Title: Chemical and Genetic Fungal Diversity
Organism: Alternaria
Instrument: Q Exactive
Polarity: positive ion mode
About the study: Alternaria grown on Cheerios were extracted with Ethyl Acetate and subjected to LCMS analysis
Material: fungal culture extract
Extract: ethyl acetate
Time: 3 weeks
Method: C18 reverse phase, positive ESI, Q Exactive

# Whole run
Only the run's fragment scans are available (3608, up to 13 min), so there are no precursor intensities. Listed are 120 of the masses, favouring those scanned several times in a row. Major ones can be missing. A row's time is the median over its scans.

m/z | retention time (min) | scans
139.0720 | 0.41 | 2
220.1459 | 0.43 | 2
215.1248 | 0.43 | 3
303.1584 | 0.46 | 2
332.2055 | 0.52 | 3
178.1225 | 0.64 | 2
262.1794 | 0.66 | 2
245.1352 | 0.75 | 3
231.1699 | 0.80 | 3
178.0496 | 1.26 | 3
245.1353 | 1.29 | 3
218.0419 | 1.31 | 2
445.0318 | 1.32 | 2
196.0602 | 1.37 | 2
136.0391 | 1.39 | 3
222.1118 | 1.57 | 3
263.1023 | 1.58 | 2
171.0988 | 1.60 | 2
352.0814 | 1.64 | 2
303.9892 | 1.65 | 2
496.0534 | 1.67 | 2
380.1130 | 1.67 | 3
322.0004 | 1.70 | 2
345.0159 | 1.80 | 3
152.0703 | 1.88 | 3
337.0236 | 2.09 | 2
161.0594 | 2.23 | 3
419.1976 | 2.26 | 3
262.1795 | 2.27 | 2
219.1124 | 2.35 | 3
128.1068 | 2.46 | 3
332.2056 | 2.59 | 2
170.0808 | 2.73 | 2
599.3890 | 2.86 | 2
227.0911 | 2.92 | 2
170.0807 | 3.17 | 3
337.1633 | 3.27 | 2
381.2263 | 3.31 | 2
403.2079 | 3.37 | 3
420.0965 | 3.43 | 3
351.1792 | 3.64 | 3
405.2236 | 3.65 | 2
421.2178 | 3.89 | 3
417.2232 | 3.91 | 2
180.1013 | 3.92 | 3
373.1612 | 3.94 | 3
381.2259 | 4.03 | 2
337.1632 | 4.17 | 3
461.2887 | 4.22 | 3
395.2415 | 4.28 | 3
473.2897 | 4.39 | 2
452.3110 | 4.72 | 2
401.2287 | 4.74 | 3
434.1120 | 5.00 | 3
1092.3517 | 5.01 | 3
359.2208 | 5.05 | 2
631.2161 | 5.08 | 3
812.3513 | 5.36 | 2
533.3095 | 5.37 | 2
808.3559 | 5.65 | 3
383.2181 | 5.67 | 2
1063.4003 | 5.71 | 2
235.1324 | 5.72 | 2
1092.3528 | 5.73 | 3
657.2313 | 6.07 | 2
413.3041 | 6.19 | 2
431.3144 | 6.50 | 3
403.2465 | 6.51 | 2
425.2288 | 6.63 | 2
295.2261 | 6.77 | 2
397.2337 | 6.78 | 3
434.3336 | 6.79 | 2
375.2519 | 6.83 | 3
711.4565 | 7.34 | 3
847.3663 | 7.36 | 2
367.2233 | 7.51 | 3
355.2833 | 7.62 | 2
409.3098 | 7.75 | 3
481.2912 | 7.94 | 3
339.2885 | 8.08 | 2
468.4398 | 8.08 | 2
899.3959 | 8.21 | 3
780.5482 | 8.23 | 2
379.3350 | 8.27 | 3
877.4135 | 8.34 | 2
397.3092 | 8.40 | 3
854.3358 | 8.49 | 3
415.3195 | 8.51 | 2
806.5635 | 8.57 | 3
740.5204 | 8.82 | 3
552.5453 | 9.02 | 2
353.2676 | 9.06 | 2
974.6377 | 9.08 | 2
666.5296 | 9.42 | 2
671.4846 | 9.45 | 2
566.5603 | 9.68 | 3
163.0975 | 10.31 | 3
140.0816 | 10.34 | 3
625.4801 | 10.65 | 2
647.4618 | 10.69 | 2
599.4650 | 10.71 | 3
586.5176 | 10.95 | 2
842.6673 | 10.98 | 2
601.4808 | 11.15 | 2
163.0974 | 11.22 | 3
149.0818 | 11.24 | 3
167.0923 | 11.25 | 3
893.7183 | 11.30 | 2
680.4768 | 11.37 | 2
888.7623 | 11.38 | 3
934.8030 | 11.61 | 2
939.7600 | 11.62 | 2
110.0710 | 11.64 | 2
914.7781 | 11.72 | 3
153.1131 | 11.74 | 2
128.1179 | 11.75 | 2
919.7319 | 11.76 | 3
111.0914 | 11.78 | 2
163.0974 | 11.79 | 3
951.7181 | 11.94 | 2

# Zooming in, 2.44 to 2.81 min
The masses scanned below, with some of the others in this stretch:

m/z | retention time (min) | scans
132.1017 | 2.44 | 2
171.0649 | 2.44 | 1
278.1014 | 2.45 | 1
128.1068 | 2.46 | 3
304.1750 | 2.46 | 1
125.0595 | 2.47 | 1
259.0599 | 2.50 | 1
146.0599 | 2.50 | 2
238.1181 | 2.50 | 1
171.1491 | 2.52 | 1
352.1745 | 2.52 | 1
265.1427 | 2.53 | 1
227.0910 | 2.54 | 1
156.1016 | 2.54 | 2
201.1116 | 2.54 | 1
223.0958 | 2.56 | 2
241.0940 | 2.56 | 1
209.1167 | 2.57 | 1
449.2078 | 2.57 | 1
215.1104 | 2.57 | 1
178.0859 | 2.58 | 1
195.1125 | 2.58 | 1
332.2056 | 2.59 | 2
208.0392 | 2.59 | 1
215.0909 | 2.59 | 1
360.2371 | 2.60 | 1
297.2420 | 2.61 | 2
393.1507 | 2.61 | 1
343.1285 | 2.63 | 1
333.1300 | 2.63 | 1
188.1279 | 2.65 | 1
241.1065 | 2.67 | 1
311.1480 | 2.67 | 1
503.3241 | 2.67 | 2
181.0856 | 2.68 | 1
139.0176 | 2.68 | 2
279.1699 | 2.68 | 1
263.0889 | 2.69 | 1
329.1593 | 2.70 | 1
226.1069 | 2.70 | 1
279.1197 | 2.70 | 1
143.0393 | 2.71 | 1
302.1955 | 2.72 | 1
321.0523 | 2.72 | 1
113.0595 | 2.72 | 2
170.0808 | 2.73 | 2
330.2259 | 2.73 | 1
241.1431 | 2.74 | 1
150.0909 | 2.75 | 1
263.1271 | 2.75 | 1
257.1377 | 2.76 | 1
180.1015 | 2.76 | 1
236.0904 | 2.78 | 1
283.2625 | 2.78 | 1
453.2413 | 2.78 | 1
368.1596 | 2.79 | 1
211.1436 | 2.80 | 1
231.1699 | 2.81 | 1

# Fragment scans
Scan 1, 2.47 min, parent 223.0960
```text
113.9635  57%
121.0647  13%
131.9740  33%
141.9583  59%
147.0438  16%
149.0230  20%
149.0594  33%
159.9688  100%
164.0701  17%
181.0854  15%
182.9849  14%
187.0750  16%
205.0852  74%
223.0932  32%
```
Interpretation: C12H15O4+; most likely C12H14O4 as [M+H]+. No structure assigned.

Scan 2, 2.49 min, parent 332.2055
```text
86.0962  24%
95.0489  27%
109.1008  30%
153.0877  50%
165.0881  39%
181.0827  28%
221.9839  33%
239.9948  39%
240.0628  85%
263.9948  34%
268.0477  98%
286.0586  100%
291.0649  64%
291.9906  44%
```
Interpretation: Tentative composition C16H30NO6+. This scan alone may not settle the call. Some main peaks are unassigned, so the spectrum may be mixed.

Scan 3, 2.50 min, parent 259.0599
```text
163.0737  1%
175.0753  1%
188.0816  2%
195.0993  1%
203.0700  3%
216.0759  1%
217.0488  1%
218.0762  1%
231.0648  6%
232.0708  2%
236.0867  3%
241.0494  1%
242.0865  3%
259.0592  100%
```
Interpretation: Composition C14H11O5+; not identified further. This scan alone may not settle the call.

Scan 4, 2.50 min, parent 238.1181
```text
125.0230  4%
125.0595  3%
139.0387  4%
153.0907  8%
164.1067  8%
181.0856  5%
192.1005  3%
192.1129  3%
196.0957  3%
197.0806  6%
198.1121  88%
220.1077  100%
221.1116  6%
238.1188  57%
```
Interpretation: Tentative composition C11H16N3O3+. This scan alone may not settle the call. Estimated probability 0.76.
Peak assignments:
  m/z 238.1188 C11H16N3O3+ precursor
  m/z 220.1077 C11H14N3O2+ (loss of H2O)
  m/z 198.1121 C10H16NO3+ (loss of CN2)
  m/z 181.0856 C10H13O3+ (loss of CH3N3)
  m/z 164.1067 C10H14NO+ (loss of CH2N2O2)
  m/z 153.0907 C9H13O2+ (loss of C2H3N3O)

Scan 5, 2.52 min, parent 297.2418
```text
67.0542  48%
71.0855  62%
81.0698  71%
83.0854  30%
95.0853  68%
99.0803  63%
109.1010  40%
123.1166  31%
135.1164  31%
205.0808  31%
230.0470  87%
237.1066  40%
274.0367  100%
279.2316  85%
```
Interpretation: Losses from the precursor: H2O to 279.2316. By mass alone: 135.1164 C10H15+, 123.1166 C9H15+, 109.1010 C8H13+, 99.0803 C6H11O+, 95.0853 C7H11+, 83.0854 C6H11+, 81.0698 C6H9+, 71.0855 C5H11+, 67.0542 C5H7+.

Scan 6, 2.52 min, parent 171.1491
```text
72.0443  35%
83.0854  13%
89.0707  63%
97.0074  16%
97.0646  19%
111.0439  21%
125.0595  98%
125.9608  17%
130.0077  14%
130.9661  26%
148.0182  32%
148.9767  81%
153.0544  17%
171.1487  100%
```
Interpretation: Tentative composition C9H19N2O+. Some main peaks are unassigned, so the spectrum may be mixed.

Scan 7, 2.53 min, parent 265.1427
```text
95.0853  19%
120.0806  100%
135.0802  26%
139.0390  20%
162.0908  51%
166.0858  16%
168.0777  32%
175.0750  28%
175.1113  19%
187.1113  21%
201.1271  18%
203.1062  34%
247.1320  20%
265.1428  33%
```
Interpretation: Losses from the precursor: H2O to 247.1320, CH2O2 + H2O to 201.1271. By mass alone: 139.0390 C7H7O3+, 135.0802 C9H11O+, 120.0806 C8H10N+, 95.0853 C7H11+. Possible markers: 120.0806 (phenylalanine immonium).

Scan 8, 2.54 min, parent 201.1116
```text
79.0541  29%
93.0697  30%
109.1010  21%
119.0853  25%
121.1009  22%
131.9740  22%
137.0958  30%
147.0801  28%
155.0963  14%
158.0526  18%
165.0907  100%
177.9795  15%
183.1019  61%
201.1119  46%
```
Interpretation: C10H17O4+; most likely C10H16O4 as [M+H]+. No structure assigned. Estimated probability 0.90.
Peak assignments:
  m/z 201.1119 C10H17O4+ precursor
  m/z 183.1019 C10H15O3+ (loss of H2O)
  m/z 165.0907 C10H13O2+ (loss of 2 H2O)
  m/z 147.0801 C10H11O+ (loss of 3 H2O)
  m/z 137.0958 C9H13O+ (loss of CH2O2 + H2O)
  m/z 119.0853 C9H11+
  m/z 109.1010 C8H13+ (loss of C2H4O4)
  m/z 93.0697 C7H9+
  m/z 79.0541 C6H7+

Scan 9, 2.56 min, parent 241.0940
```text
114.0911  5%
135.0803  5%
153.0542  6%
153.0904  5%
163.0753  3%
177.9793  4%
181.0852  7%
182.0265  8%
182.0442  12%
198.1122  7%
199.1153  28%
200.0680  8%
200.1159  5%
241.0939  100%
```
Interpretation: C12H14N2NaO2+; most likely C12H14N2O2 as [M+Na]+. No structure assigned. Another ion of the same compound would help confirm this. Estimated probability 0.78.
Peak assignments:
  m/z 241.0939 C12H14N2NaO2+ precursor
  m/z 200.0680 C10H11NNaO2+ (loss of C2H3N)
  m/z 182.0442 C9H7N2NaO+•
  m/z 181.0852 C11H12NNa+•
  m/z 163.0753 C10H11O2+ (loss of C2H3N2Na)
  m/z 153.0904 C9H13O2+ (loss of C3HN2Na)
  m/z 153.0542 C9H8NNa+•
  m/z 135.0803 C9H11O+
  m/z 114.0911 C6H12NO+

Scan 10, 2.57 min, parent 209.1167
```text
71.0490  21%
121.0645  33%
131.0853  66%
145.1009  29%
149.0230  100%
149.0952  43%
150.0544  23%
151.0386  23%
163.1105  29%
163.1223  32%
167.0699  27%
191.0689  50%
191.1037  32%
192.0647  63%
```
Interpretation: Losses from the precursor: C3H6 to 167.0699, CH2O2 to 163.1105, C2H4O2 to 149.0952, CH2O2 + H2O to 145.1009. By mass alone: 163.1223 C10H15N2+, 145.1009 C11H13+, 131.0853 C10H11+, 121.0645 C8H9O+, 71.0490 C4H7O+.

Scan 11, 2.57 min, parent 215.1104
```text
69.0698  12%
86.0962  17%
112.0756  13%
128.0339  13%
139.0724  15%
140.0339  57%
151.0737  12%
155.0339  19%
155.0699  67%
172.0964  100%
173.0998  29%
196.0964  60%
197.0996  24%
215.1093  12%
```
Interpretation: C10H16NO4+; most likely C10H15NO4 as [M+H]+. No structure assigned. The selected precursor is its M+1 isotope peak. Estimated probability 0.88.

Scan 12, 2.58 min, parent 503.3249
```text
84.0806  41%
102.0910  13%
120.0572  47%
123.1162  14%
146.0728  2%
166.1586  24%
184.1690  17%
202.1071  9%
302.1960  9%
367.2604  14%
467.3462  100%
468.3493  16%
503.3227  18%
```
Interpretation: By mass alone: 166.1586 C11H20N+, 123.1162 C9H15+, 102.0910 C5H12NO+, 84.0806 C5H10N+. Possible markers: 84.0806 (lysine or pipecolate immonium).

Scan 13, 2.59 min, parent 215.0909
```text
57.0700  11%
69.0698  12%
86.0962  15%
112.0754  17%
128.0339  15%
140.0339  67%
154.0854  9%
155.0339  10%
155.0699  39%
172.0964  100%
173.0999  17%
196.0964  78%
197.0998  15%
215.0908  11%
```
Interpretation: Losses from the precursor: C2H4O2 to 155.0699. By mass alone: 155.0699 C8H11O3+, 155.0339 C7H7O4+, 140.0339 C6H6NO3+, 112.0754 C6H10NO+, 69.0698 C5H9+, 57.0700 C4H9+.

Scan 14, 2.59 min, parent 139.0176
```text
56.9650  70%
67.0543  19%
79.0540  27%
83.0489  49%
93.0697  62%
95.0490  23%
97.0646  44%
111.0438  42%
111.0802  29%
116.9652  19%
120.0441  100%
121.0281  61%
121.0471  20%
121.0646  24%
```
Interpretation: No confident match or formula.

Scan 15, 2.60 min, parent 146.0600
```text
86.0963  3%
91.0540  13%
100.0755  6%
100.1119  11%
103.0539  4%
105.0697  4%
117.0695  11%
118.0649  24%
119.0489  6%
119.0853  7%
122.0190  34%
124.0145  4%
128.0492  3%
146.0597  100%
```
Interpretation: Tentative composition C9H8NO+.

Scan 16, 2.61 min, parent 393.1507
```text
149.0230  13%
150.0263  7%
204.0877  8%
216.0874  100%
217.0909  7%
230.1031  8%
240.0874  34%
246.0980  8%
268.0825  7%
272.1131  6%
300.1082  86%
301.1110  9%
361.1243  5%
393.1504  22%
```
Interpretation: [M+H]+ of C16H20N6O6; best candidate, uncertain: COC(=O)NC(C(=O)OC)C(O)Cc1c(C)nc2n(C)c3nc[nH]c3c(=O)n12. Estimated probability 0.67.
Candidates for C16H20N6O6 [M+H]+, with the chance of each:
  67% COC(=O)NC(C(=O)OC)C(O)Cc1c(C)nc2n(C)c3nc[nH]c3c(=O)n12
  3% COC(=O)NC(CC(O)c1c(C)nc2n(C)c3nc[nH]c3c(=O)n12)C(=O)OC (in silico)
  30% something else
Peak assignments:
  m/z 393.1504 C16H21N6O6+ precursor
  m/z 361.1243 C15H17N6O5+ (loss of CH4O)
  m/z 300.1082 C14H14N5O3+ (loss of C2H7NO3)
  m/z 268.0825 C13H10N5O2+
  m/z 246.0980 C11H12N5O2+
  m/z 240.0874 C12H10N5O+
  m/z 230.1031 C11H12N5O+
  m/z 216.0874 C10H10N5O+
  m/z 204.0877 C9H10N5O+
  m/z 149.0230 C8H5O3+

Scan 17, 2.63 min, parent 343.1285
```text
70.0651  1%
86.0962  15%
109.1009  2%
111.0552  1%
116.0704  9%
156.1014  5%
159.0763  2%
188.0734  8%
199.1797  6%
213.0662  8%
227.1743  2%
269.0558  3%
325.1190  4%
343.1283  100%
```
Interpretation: Tentative composition C18H19N2O5+. This scan alone may not settle the call. Estimated probability 0.74.
Peak assignments:
  m/z 343.1283 C18H19N2O5+ precursor
  m/z 269.0558 C14H9N2O4+ (loss of C4H10O)
  m/z 213.0662 C12H9N2O2+
  m/z 159.0763 C6H11N2O3+
  m/z 156.1014 C8H14NO2+
  m/z 116.0704 C5H10NO2+
  m/z 111.0552 C5H7N2O+
  m/z 109.1009 C8H13+
  m/z 86.0962 C5H12N+
  m/z 70.0651 C4H8N+

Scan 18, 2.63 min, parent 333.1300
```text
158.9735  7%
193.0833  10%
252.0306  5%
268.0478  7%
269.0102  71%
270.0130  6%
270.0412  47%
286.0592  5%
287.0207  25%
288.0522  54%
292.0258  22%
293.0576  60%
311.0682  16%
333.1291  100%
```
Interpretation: Composition C16H22NaO6+; not identified further. Another ion of the same compound would help confirm this. Some main peaks are unassigned, so the spectrum may be mixed.

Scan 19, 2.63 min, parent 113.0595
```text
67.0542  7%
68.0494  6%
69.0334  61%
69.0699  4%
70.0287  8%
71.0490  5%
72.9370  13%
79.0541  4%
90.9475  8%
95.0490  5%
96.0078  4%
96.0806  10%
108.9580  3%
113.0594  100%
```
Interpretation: [M+H-H2O]+ of C6H10O3; best candidate, uncertain: (Hydroxyethyl)methacrylate, C=C(C)C(=O)OCCO. Estimated probability 0.64.
Candidates for C6H10O3 [M+H-H2O]+, with the chance of each:
  64% (Hydroxyethyl)methacrylate, C=C(C)C(=O)OCCO
  36% something else
Peak assignments:
  m/z 113.0594 C6H9O2+ precursor
  m/z 95.0490 C6H7O+ (loss of H2O)
  m/z 71.0490 C4H7O+ (loss of C2H2O)
  m/z 69.0699 C5H9+ (loss of CO2)
  m/z 69.0334 C4H5O+ (loss of C2H4O)
  m/z 67.0542 C5H7+ (loss of CH2O2)

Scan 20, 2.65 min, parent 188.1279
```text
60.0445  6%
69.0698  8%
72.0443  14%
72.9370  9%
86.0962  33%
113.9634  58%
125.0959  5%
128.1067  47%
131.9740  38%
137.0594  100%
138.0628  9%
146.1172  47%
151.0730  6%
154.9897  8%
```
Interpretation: C9H18NO3+; most likely C9H17NO3 as [M+H]+. No structure assigned. Some main peaks are unassigned, so the spectrum may be mixed.

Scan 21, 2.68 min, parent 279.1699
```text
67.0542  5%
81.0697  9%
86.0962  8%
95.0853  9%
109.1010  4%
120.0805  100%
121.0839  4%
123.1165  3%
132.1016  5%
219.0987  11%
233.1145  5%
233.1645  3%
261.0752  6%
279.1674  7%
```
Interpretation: [M+H]+ of C15H22N2O3; a weak lead is Phenylalanylisoleucine, CCC(C)C(NC(=O)C(N)Cc1ccccc1)C(=O)O or something close to it. Estimated probability 0.58.
Candidates for C15H22N2O3 [M+H]+, with the chance of each:
  14% Phenylalanylisoleucine, CCC(C)C(NC(=O)C(N)Cc1ccccc1)C(=O)O
  14% H-Phe-Leu-OH, CC(C)CC(NC(=O)C(N)Cc1ccccc1)C(=O)O
  72% something else
Peak assignments:
  m/z 279.1674 C15H23N2O3+ precursor
  m/z 132.1016 C6H14NO2+
  m/z 120.0805 C8H10N+
  m/z 109.1010 C8H13+
  m/z 95.0853 C7H11+
  m/z 86.0962 C5H12N+
  m/z 81.0697 C6H9+
  m/z 67.0542 C5H7+

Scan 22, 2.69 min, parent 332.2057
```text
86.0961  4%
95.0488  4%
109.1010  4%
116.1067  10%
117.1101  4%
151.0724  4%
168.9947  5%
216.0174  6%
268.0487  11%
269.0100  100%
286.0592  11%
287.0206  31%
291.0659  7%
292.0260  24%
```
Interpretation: Tentative composition C16H30NO6+. This scan alone may not settle the call. Some main peaks are unassigned, so the spectrum may be mixed.

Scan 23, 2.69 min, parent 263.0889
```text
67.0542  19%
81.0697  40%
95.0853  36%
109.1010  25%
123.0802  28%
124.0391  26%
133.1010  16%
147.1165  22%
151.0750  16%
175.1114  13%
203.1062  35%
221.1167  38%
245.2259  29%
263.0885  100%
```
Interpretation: C12H16NaO5+; most likely C12H16O5 as [M+Na]+. No structure assigned. This scan alone may not settle the call. Estimated probability 0.80.
Peak assignments:
  m/z 263.0885 C12H16NaO5+ precursor
  m/z 151.0750 C9H11O2+
  m/z 133.1010 C10H13+
  m/z 123.0802 C8H11O+
  m/z 109.1010 C8H13+
  m/z 95.0853 C7H11+
  m/z 81.0697 C6H9+
  m/z 67.0542 C5H7+

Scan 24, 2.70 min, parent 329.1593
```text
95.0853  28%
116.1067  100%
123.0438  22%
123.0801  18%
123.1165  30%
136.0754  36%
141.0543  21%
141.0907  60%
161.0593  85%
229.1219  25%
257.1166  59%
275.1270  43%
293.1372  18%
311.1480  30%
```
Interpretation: Losses from the precursor: H2O to 311.1480, 2 H2O to 293.1372, 3 H2O to 275.1270. By mass alone: 141.0907 C8H13O2+, 141.0543 C7H9O3+, 136.0754 C8H10NO+, 123.1165 C9H15+, 123.0801 C8H11O+, 123.0438 C7H7O2+, 116.1067 C6H14NO+, 95.0853 C7H11+. Possible markers: 136.0754 (tyrosine immonium).

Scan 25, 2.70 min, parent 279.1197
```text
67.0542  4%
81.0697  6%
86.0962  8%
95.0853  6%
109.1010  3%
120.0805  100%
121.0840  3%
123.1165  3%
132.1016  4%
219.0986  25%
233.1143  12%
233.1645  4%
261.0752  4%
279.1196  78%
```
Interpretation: Losses from the precursor: CH2O2 to 233.1143, C2H4O2 to 219.0986. By mass alone: 120.0805 C8H10N+, 95.0853 C7H11+, 86.0962 C5H12N+, 81.0697 C6H9+. Possible markers: 120.0805 (phenylalanine immonium).

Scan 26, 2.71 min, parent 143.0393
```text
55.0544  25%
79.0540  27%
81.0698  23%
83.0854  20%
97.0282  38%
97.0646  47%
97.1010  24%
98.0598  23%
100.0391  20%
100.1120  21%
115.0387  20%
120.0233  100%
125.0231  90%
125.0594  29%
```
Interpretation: By mass alone: 98.0598 C5H8NO+, 97.0646 C6H9O+, 81.0698 C6H9+, 79.0540 C6H7+.

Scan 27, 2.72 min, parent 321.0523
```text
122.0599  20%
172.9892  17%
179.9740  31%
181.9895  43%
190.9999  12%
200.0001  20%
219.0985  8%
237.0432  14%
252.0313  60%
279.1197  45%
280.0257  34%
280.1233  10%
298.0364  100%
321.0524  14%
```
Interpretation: Reads as iron adduct ion (FeC13H17N2O4+). Estimated probability 0.72.

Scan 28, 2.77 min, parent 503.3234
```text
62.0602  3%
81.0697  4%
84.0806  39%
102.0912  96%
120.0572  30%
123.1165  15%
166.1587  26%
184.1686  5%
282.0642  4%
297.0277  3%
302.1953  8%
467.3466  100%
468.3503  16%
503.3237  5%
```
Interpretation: Losses from the precursor: HCl to 467.3466. By mass alone: 166.1587 C11H20N+, 123.1165 C9H15+, 102.0912 C5H12NO+, 84.0806 C5H10N+. Possible markers: 84.0806 (lysine or pipecolate immonium).

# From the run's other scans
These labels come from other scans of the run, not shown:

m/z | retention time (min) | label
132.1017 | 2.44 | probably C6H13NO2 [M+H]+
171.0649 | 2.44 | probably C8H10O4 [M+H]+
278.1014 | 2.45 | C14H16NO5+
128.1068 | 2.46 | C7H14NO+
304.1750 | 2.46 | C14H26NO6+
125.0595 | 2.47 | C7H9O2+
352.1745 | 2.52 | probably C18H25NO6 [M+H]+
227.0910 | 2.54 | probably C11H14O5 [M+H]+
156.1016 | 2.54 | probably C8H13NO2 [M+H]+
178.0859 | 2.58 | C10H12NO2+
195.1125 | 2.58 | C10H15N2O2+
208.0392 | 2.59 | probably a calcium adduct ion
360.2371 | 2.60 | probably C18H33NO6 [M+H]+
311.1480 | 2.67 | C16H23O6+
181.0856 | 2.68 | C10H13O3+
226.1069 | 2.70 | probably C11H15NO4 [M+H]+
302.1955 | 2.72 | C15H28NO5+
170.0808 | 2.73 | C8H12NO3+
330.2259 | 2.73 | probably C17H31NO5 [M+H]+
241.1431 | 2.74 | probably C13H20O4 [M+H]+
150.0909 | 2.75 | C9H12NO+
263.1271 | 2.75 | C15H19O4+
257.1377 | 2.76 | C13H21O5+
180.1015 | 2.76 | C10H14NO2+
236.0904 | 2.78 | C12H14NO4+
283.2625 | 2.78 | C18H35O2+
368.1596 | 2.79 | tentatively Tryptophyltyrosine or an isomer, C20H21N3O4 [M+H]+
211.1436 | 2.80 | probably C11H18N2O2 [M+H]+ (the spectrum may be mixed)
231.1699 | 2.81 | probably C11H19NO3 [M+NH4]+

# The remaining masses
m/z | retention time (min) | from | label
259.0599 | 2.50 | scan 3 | probably C14H11O5+
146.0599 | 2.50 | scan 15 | tentatively C9H8NO+
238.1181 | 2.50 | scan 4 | tentatively C11H16N3O3+
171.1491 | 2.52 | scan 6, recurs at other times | tentatively C9H19N2O+ (the spectrum may be mixed) (perhaps background, or a peak's tail)
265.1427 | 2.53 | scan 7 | unassigned
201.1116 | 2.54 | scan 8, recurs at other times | probably C10H16O4 [M+H]+ (perhaps background, or a peak's tail)
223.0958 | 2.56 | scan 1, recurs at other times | probably C12H14O4 [M+H]+ (perhaps background, or a peak's tail)
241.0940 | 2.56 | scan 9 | probably C12H14N2O2 [M+Na]+
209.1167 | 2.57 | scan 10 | unassigned
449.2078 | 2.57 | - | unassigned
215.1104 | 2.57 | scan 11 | perhaps an isotope peak of C10H16NO4+
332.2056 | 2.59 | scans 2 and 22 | tentatively C16H30NO6+ (the spectrum may be mixed)
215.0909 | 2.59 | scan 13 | unassigned
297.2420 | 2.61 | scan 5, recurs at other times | unassigned (perhaps background, or a peak's tail)
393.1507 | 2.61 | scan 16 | tentatively COC(=O)NC(C(=O)OC)C(O)Cc1c(C)nc2n(C)c3nc[nH]c3c(=O)n12, C16H20N6O6 [M+H]+
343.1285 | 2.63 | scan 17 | tentatively C18H19N2O5+
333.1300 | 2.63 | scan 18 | probably C16H22NaO6+ (the spectrum may be mixed)
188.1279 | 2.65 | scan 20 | probably C9H17NO3 [M+H]+ (the spectrum may be mixed)
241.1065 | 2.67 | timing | probably [M+H]+ of the molecule that gives 263.0889 (C12H16O5)
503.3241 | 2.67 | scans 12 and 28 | unassigned
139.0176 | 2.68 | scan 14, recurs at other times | unassigned (perhaps background, or a peak's tail)
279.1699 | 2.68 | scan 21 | tentatively Phenylalanylisoleucine or an isomer, C15H22N2O3 [M+H]+
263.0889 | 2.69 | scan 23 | probably C12H16O5 [M+Na]+
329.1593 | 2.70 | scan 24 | unassigned
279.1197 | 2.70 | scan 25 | unassigned
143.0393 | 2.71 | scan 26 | unassigned
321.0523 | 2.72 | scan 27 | probably an iron adduct ion
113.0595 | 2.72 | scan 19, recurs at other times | tentatively (Hydroxyethyl)methacrylate, C6H10O3 [M+H-H2O]+, usually a lab contaminant (perhaps background, or a peak's tail)
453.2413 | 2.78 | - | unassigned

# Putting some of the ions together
- At 2.69 min, 2 masses probably come from one molecule, C12H16O5: 263.0889 [M+Na]+ and 241.1065 [M+H]+.